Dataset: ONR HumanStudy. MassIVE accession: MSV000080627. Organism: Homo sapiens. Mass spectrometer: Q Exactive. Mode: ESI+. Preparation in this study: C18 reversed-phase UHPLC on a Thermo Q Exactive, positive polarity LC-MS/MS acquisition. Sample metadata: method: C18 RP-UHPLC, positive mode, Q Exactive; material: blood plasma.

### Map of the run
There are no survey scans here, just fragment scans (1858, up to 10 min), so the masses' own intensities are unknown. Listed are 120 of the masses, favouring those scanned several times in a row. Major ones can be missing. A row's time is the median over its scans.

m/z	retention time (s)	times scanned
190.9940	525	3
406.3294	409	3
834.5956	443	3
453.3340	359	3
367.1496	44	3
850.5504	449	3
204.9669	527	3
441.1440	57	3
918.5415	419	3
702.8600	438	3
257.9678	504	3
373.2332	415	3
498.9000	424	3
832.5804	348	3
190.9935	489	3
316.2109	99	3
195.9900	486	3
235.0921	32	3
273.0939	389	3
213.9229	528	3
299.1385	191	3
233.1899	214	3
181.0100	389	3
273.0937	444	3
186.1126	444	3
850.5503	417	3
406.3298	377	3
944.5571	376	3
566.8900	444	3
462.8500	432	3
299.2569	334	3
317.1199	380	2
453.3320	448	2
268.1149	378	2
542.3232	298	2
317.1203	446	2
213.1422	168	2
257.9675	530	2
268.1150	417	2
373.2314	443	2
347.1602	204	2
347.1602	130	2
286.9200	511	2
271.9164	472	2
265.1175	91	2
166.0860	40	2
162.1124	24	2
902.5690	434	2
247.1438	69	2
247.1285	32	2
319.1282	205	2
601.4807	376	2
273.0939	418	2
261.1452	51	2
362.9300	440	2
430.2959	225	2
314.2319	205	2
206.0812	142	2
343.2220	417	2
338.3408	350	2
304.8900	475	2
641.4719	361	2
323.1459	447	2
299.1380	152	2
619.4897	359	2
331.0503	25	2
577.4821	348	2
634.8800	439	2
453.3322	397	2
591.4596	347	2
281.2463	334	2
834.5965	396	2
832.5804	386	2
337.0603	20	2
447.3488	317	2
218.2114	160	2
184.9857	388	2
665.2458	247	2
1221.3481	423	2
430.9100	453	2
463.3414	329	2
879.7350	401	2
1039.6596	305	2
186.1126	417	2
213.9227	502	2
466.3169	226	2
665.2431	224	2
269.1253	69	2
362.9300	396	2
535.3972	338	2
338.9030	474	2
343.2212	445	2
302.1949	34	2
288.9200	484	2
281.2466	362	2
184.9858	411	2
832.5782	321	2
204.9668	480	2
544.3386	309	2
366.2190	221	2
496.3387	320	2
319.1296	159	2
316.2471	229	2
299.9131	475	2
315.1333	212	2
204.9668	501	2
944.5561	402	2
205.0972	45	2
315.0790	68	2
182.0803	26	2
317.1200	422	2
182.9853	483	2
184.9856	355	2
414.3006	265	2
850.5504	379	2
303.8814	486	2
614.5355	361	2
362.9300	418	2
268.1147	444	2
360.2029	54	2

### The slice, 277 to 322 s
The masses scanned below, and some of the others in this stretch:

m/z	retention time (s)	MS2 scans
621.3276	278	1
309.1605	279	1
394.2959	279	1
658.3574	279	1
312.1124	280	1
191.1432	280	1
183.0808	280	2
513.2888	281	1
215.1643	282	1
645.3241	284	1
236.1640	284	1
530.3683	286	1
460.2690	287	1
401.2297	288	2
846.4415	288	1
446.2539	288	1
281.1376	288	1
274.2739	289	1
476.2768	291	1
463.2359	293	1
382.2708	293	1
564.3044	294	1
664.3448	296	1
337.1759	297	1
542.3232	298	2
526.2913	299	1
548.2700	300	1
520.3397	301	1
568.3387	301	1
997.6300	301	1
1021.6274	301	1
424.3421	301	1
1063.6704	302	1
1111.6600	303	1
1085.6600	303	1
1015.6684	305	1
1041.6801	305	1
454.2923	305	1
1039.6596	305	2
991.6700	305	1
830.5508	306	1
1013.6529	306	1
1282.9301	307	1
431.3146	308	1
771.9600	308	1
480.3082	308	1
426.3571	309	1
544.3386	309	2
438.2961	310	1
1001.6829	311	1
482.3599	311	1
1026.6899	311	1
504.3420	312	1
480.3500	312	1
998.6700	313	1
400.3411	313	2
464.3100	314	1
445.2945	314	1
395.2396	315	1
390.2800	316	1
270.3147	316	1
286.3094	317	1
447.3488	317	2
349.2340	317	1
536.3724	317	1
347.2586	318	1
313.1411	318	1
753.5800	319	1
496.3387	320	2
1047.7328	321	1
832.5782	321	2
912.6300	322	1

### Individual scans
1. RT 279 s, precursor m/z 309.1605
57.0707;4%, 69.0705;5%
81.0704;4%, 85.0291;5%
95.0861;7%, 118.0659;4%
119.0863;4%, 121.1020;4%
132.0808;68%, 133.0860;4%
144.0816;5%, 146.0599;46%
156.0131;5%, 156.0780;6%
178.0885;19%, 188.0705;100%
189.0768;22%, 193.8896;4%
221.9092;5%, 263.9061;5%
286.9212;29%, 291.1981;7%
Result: Tentative composition C19H21N2O2+. Estimated probability 0.57.
Peaks:
- 69.0705 = C5H9+
- 85.0291 = C4H5O2+
- 95.0861 = C7H11+
- 118.0659 = C8H8N+
- 132.0808 = C9H10N+
- 144.0816 = C10H10N+
- 146.0599 = C9H8NO+
- 188.0705 = C11H10NO2+

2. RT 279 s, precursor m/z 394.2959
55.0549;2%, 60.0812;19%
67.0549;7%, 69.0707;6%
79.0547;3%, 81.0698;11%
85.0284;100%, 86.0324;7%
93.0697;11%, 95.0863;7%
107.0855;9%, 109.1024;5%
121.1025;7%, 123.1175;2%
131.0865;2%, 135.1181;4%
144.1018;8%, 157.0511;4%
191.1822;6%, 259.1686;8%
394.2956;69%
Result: The ion is C23H40NO4+. Estimated probability 1.00. Class: Fatty Acyls.
Peaks:
- 60.0812 = C3H10N+
- 67.0549 = C5H7+
- 69.0707 = C5H9+
- 81.0698 = C6H9+
- 85.0284 = C4H5O2+
- 93.0697 = C7H9+
- 95.0863 = C7H11+
- 107.0855 = C8H11+
- 144.1018 = C7H14NO2+
- 394.2956 = C23H40NO4+ (precursor)

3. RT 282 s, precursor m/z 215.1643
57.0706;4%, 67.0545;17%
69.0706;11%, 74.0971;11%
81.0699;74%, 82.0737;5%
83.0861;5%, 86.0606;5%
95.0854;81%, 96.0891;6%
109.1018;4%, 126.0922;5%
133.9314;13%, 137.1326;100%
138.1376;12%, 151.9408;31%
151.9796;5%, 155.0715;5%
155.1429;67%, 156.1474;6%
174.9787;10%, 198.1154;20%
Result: Likely formula C12H22O3 ([M+H]+, ion C12H23O3+). Estimated probability 0.94.
Peaks:
- 57.0706 = C4H9+
- 67.0545 = C5H7+
- 69.0706 = C5H9+
- 81.0699 = C6H9+
- 83.0861 = C6H11+
- 95.0854 = C7H11+
- 137.1326 = C10H17+
- 155.1429 = C10H19O+
Candidates for C12H22O3 [M+H]+, with the chance of each:
- CCCCCCC1CC(OC(C)=O)CO1, p=40%
- 9-oxodecyl acetate, CC(=O)CCCCCCCCOC(C)=O, p=4%
- something else, p=56%

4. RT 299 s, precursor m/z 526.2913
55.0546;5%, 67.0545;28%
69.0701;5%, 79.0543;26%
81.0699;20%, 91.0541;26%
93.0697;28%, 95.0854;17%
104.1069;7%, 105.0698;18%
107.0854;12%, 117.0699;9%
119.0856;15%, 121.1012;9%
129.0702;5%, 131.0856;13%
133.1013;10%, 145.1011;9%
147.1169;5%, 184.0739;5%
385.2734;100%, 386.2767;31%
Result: Level 3: LPE 22:6 | C27H44NO7P | [M+H]+. The chain is known only by its carbons and double bonds.
Peaks:
- 55.0546 = C4H7+
- 67.0545 = C5H7+
- 69.0701 = C5H9+
- 79.0543 = C6H7+
- 81.0699 = C6H9+
- 91.0541 = C7H7+
- 93.0697 = C7H9+
- 95.0854 = C7H11+
- 105.0698 = C8H9+
- 107.0854 = C8H11+
- 117.0699 = C9H9+
- 119.0856 = C9H11+
- 121.1012 = C9H13+
- 129.0702 = C10H9+
- 131.0856 = C10H11+
- 133.1013 = C10H13+
- 145.1011 = C11H13+
- 147.1169 = C11H15+
- 385.2734 = C25H37O3+

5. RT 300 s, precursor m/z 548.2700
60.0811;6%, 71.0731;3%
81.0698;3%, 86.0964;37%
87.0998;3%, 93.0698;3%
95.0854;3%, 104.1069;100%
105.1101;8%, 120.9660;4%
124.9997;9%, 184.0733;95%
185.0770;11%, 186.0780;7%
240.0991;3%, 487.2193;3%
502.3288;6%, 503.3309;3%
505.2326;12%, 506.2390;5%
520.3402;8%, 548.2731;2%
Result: Comes out with scan 4, and together they fit one molecule, C27H44NO7P, as [M+H]+ there and [M+Na]+ here. The ion is then C27H44NNaO7P+.
Peaks:
- 60.0811 = C3H10N+
- 86.0964 = C5H12N+
- 104.1069 = C5H14NO+
- 505.2326 = C25H39NaO7P+
- 548.2731 = C27H44NNaO7P+ (precursor)

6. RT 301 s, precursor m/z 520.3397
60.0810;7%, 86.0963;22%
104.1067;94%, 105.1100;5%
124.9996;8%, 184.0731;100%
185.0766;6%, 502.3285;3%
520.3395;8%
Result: [M+H]+ of LPC 18:2, C26H50NO7P (rule-based lipid annotation).
Peaks:
- 60.0810 = C3H10N+
- 86.0963 = C5H12N+
- 104.1067 = C5H14NO+
- 124.9996 = C2H6O4P+
- 184.0731 = C5H15NO4P+
- 520.3395 = C26H51NO7P+ (precursor)

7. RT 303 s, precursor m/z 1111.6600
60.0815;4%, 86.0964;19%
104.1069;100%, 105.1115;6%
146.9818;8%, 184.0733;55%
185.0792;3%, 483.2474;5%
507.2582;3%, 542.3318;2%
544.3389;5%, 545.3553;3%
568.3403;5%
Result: Small ions: 104.1069 C5H14NO+, 86.0964 C5H12N+. Possible markers: 104.1069 (choline).

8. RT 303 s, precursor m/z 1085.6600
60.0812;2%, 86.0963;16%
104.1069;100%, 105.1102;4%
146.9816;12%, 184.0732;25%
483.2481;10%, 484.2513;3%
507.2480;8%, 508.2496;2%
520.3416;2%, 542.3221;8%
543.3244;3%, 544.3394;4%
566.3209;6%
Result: Tentative composition C54H100N2NaO14P2+. Estimated probability 0.64.
Peaks:
- 86.0963 = C5H12N+
- 104.1069 = C5H14NO+
- 146.9816 = C2H5NaO4P+

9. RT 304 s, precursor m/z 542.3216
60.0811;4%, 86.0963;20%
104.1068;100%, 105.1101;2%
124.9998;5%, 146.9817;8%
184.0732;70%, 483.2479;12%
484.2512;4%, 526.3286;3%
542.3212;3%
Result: Elutes with scan 6, and together they fit one molecule, C26H50NO7P, as [M+H]+ there and [M+Na]+ here. Going by this scan only: Likely the lipid LPC 20:5 (C28H48NO7P, [M+H]+). Estimated probability 0.80.
Peaks:
- 60.0811 = C3H10N+
- 86.0963 = C5H12N+
- 104.1068 = C5H14NO+
- 124.9998 = C2H6O4P+
- 184.0732 = C5H15NO4P+
- 483.2479 = C25H40O7P+
- 542.3212 = C28H49NO7P+ (precursor)

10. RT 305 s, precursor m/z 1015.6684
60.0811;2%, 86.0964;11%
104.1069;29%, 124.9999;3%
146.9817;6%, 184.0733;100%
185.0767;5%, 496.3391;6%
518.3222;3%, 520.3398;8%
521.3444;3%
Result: Tentative composition C48H100N2NaO14P2+. The selected precursor is its M+2 isotope peak. Estimated probability 0.59.

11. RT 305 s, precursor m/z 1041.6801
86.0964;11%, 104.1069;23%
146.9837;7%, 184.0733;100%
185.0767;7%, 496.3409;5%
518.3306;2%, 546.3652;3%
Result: Tentative composition C52H101N2O14P2+. The selected precursor is its M+2 isotope peak. Estimated probability 0.71.

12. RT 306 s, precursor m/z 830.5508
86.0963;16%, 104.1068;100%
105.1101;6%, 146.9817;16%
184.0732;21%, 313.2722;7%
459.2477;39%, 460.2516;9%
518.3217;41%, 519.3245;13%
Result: [M+Na]+ of C42H82NO11P; a weak lead is CCCCCCCCCCCCCCCC(=O)OCC(COP(=O)([O-])OCC[N+](C)(C)C)OC(=O)CCCCCCCC1OOC(CCCCCCCC)O1 or something close to it. Estimated probability 0.51.
Peaks:
- 86.0963 = C5H12N+
- 104.1068 = C5H14NO+
- 146.9817 = C2H5NaO4P+
- 313.2722 = C19H37O3+
Candidates for C42H82NO11P [M+Na]+, with the chance of each:
- CCCCCCCCCCCCCCCC(=O)OCC(COP(=O)([O-])OCC[N+](C)(C)C)OC(=O)CCCCCCCC1OOC(CCCCCCCC)O1, p=38%
- something else, p=62%

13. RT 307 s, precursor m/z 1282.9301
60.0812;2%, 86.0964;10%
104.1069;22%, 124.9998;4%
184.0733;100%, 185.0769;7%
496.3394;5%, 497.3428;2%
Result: Small ions: 104.1069 C5H14NO+, 86.0964 C5H12N+. Possible markers: 104.1069 (choline).

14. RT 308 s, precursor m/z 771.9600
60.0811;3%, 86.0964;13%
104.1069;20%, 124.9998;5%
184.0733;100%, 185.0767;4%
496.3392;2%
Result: Small ions: 104.1069 C5H14NO+, 86.0964 C5H12N+. Possible markers: 104.1069 (choline).

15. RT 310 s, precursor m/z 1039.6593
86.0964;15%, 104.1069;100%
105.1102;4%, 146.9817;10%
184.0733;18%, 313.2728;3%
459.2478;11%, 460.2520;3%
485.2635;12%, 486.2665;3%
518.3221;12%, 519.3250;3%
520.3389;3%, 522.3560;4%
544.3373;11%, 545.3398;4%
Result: Small ions: 104.1069 C5H14NO+, 86.0964 C5H12N+. Possible markers: 104.1069 (choline).

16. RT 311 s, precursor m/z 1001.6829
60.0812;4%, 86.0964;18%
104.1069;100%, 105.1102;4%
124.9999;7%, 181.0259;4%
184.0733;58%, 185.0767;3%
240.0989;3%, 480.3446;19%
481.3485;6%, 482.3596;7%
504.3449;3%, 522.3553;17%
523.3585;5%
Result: Small ions: 104.1069 C5H14NO+, 86.0964 C5H12N+. Possible markers: 104.1069 (choline).

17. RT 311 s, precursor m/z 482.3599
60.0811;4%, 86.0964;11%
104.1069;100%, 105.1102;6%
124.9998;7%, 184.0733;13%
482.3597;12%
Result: Lipid LPC O-16:0 (C24H52NO6P, [M+H]+), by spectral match. Class: ether lysophosphatidylcholine.
Peaks:
- 60.0811 = C3H10N+
- 86.0964 = C5H12N+
- 104.1069 = C5H14NO+
- 124.9998 = C2H6O4P+
- 184.0733 = C5H15NO4P+
- 482.3597 = C24H53NO6P+ (precursor)

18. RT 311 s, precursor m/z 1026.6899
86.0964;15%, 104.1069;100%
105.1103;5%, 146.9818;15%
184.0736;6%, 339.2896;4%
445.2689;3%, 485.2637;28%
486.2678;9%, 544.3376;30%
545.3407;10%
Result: Small ions: 104.1069 C5H14NO+, 86.0964 C5H12N+. Possible markers: 104.1069 (choline).

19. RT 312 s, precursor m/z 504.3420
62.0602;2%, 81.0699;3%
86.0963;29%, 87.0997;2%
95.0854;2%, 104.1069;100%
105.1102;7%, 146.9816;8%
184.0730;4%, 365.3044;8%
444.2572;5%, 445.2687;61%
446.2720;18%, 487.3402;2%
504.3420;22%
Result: Elutes with scan 17, and the two masses fit one molecule, C24H52NO6P, as [M+H]+ there and [M+Na]+ here. Tentatively the lipid LPC O-16:0 (C24H52NO6P, [M+Na]+). Estimated probability 0.63.
Peaks:
- 86.0963 = C5H12N+
- 104.1069 = C5H14NO+
- 146.9816 = C2H5NaO4P+
- 445.2687 = C21H43NaO6P+
- 504.3420 = C24H52NNaO6P+ (precursor)

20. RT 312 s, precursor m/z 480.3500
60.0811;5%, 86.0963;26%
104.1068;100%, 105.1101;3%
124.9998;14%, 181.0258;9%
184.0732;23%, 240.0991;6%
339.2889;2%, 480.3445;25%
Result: Small ions: 104.1068 C5H14NO+, 86.0963 C5H12N+, 60.0811 C3H10N+. Possible markers: 104.1068 (choline).

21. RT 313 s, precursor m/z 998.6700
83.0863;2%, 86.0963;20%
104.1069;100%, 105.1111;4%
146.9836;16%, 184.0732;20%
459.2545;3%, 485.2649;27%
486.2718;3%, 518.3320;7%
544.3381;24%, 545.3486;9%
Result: Small ions: 104.1069 C5H14NO+, 86.0963 C5H12N+. Possible markers: 104.1069 (choline).

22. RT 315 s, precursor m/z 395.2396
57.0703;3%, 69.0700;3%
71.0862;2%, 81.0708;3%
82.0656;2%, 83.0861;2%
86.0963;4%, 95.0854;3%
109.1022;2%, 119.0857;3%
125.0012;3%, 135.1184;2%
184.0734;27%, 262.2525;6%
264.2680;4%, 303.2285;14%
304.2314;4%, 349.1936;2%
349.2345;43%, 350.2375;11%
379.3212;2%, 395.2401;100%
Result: Losses from the precursor: CH2O2 to 349.2345. Small ions: 119.0857 C9H11+, 109.1022 C8H13+, 95.0854 C7H11+, 86.0963 C5H12N+, 81.0708 C6H9+, 69.0700 C5H9+, 57.0703 C4H9+.

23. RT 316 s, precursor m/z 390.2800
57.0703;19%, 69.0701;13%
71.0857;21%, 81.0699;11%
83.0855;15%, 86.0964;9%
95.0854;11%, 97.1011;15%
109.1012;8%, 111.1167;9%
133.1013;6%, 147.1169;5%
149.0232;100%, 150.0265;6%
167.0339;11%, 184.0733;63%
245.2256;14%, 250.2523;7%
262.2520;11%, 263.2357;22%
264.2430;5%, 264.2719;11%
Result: Small ions: 147.1169 C11H15+, 133.1013 C10H13+, 111.1167 C8H15+, 109.1012 C8H13+, 97.1011 C7H13+, 95.0854 C7H11+, 86.0964 C5H12N+, 83.0855 C6H11+, 81.0699 C6H9+, 71.0857 C5H11+, 69.0701 C5H9+, 57.0703 C4H9+.

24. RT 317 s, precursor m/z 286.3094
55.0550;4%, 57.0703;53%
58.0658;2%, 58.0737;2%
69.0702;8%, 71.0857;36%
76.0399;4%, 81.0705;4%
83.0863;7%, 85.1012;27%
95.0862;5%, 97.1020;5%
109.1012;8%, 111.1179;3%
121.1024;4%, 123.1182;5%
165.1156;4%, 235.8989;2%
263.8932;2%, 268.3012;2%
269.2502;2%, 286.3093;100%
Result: Tentative composition C18H40NO+. A better scan would help confirm this. Estimated probability 0.73.
Peaks:
- 55.0550 = C4H7+
- 57.0703 = C4H9+
- 69.0702 = C5H9+
- 71.0857 = C5H11+
- 81.0705 = C6H9+
- 83.0863 = C6H11+
- 85.1012 = C6H13+
- 95.0862 = C7H11+
- 97.1020 = C7H13+
- 109.1012 = C8H13+
- 111.1179 = C8H15+
- 286.3093 = C18H40NO+ (precursor)

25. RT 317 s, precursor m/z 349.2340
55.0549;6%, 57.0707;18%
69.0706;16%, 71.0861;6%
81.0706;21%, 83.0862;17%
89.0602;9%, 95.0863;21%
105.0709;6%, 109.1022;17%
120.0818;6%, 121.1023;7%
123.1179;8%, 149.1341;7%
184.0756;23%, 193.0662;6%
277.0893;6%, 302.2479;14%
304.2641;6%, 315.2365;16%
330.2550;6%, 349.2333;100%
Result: Small ions: 123.1179 C9H15+, 120.0818 C8H10N+, 109.1022 C8H13+, 105.0709 C8H9+, 95.0863 C7H11+, 89.0602 C4H9O2+, 83.0862 C6H11+, 81.0706 C6H9+, 71.0861 C5H11+, 69.0706 C5H9+, 57.0707 C4H9+, 55.0549 C4H7+. Possible markers: 120.0818 (phenylalanine immonium), 89.0602 (polyethylene glycol unit).

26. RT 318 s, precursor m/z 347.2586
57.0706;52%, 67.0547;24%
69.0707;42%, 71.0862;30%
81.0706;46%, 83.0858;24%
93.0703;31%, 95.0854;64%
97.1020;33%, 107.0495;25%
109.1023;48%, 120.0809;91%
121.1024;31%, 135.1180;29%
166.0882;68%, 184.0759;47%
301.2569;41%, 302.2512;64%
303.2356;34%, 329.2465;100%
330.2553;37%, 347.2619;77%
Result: Losses from the precursor: H2O to 329.2465. Small ions: 120.0809 C8H10N+, 109.1023 C8H13+, 97.1020 C7H13+, 95.0854 C7H11+, 93.0703 C7H9+, 83.0858 C6H11+, 81.0706 C6H9+, 71.0862 C5H11+, 69.0707 C5H9+, 67.0547 C5H7+, 57.0706 C4H9+. Possible markers: 120.0809 (phenylalanine immonium).

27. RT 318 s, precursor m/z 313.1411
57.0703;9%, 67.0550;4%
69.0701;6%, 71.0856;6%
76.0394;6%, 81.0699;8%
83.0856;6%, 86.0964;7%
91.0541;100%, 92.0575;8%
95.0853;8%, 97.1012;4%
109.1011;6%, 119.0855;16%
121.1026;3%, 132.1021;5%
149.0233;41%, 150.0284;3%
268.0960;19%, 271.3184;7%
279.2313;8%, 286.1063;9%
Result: [M+H]+ of C19H20O4; a weak lead is Benzyl butyl phthalate, CCCCOC(=O)c1ccccc1C(=O)OCc1ccccc1 or something close to it. Estimated probability 0.64. Class: Benzene and substituted derivatives. A better scan would help confirm this.
Peaks:
- 57.0703 = C4H9+
- 69.0701 = C5H9+
- 71.0856 = C5H11+
- 81.0699 = C6H9+
- 83.0856 = C6H11+
- 91.0541 = C7H7+
- 95.0853 = C7H11+
- 97.1012 = C7H13+
- 109.1011 = C8H13+
- 119.0855 = C9H11+
- 149.0233 = C8H5O3+
Candidates for C19H20O4 [M+H]+, with the chance of each:
- Benzyl butyl phthalate, CCCCOC(=O)c1ccccc1C(=O)OCc1ccccc1, p=29%
- something else, p=71%

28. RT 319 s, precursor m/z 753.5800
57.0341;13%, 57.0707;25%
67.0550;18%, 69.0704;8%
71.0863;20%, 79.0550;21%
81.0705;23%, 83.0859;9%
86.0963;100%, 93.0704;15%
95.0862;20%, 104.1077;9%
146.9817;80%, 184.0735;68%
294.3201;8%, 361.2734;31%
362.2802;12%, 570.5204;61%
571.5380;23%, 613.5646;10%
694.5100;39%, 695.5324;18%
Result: Losses from the precursor: C3H9N to 694.5100. Small ions: 104.1077 C5H14NO+, 95.0862 C7H11+, 93.0704 C7H9+, 86.0963 C5H12N+, 83.0859 C6H11+, 81.0705 C6H9+, 79.0550 C6H7+, 71.0863 C5H11+, 69.0704 C5H9+, 67.0550 C5H7+, 57.0707 C4H9+, 57.0341 C3H5O+.

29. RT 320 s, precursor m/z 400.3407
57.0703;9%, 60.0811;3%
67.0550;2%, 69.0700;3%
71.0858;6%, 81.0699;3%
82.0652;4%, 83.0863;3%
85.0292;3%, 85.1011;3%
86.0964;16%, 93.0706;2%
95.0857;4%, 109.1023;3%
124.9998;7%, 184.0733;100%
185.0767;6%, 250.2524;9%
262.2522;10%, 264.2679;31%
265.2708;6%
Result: Small ions: 86.0964 C5H12N+, 71.0858 C5H11+, 57.0703 C4H9+.

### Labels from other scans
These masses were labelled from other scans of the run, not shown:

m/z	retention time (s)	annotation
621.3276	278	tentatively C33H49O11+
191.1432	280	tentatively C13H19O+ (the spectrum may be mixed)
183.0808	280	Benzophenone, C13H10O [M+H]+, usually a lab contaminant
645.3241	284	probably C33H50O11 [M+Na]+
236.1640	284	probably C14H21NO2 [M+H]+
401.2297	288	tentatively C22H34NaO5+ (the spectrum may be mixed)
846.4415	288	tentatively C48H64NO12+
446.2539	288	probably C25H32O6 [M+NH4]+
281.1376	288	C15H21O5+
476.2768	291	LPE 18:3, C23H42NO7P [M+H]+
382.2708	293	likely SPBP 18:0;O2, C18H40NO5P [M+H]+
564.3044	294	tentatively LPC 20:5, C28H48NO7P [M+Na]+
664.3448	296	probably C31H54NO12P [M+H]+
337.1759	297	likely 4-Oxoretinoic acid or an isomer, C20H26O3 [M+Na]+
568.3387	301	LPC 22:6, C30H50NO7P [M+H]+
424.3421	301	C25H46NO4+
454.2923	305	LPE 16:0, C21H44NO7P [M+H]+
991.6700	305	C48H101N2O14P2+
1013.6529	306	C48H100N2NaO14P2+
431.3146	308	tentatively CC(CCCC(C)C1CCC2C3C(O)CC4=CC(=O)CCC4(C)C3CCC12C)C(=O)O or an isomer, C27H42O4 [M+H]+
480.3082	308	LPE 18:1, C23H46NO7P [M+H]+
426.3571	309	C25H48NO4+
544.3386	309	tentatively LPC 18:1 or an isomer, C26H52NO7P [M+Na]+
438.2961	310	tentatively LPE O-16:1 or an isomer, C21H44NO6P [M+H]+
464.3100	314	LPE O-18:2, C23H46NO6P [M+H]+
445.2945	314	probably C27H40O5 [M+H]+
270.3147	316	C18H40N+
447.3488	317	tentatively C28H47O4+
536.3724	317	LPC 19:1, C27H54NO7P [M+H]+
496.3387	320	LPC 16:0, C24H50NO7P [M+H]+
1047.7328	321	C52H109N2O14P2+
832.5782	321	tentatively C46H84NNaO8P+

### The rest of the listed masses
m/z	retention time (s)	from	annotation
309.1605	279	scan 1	tentatively C19H21N2O2+
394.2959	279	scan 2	C23H40NO4+
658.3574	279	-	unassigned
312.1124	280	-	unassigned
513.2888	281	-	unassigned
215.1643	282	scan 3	probably C12H22O3 [M+H]+
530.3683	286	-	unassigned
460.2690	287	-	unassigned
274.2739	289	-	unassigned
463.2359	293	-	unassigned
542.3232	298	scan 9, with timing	likely LPC 20:5, C28H48NO7P [M+H]+, though it may just be [M+Na]+ of the molecule that gives 520.3397 (LPC 18:2)
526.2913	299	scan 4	LPE 22:6, C27H44NO7P [M+H]+
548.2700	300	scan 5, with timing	probably [M+Na]+ of the molecule that gives 526.2913 (LPE 22:6)
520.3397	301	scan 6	LPC 18:2, C26H50NO7P [M+H]+
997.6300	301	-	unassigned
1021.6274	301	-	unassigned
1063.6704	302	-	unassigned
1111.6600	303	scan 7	unassigned
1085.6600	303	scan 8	tentatively C54H100N2NaO14P2+
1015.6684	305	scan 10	perhaps an isotope peak of C48H100N2NaO14P2+
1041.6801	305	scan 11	perhaps an isotope peak of C52H101N2O14P2+
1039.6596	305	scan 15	unassigned
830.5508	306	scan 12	tentatively CCCCCCCCCCCCCCCC(=O)OCC(COP(=O)([O-])OCC[N+](C)(C)C)OC(=O)CCCCCCCC1OOC(CCCCCCCC)O1 or an isomer, C42H82NO11P [M+Na]+
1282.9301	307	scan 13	unassigned
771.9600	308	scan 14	unassigned
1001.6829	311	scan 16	unassigned
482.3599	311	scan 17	putatively LPC O-16:0, C24H52NO6P [M+H]+
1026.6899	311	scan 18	unassigned
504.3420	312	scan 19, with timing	probably [M+Na]+ of the molecule that gives 482.3599 (putatively LPC O-16:0)
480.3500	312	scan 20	unassigned
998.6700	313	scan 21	unassigned
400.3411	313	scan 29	unassigned
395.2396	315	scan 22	unassigned
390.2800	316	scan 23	unassigned
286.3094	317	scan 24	tentatively C18H40NO+
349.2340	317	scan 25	unassigned
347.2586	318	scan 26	unassigned
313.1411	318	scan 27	tentatively Benzyl butyl phthalate or an isomer, C19H20O4 [M+H]+, usually a lab contaminant
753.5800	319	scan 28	unassigned
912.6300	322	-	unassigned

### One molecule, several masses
- At 299 s, 2 masses probably come from one molecule, LPE 22:6 (C27H44NO7P): 526.2913 [M+H]+ and 548.2700 [M+Na]+.
- At 311 s, 2 masses probably come from one molecule, putatively LPC O-16:0 (C24H52NO6P): 482.3599 [M+H]+ and 504.3420 [M+Na]+.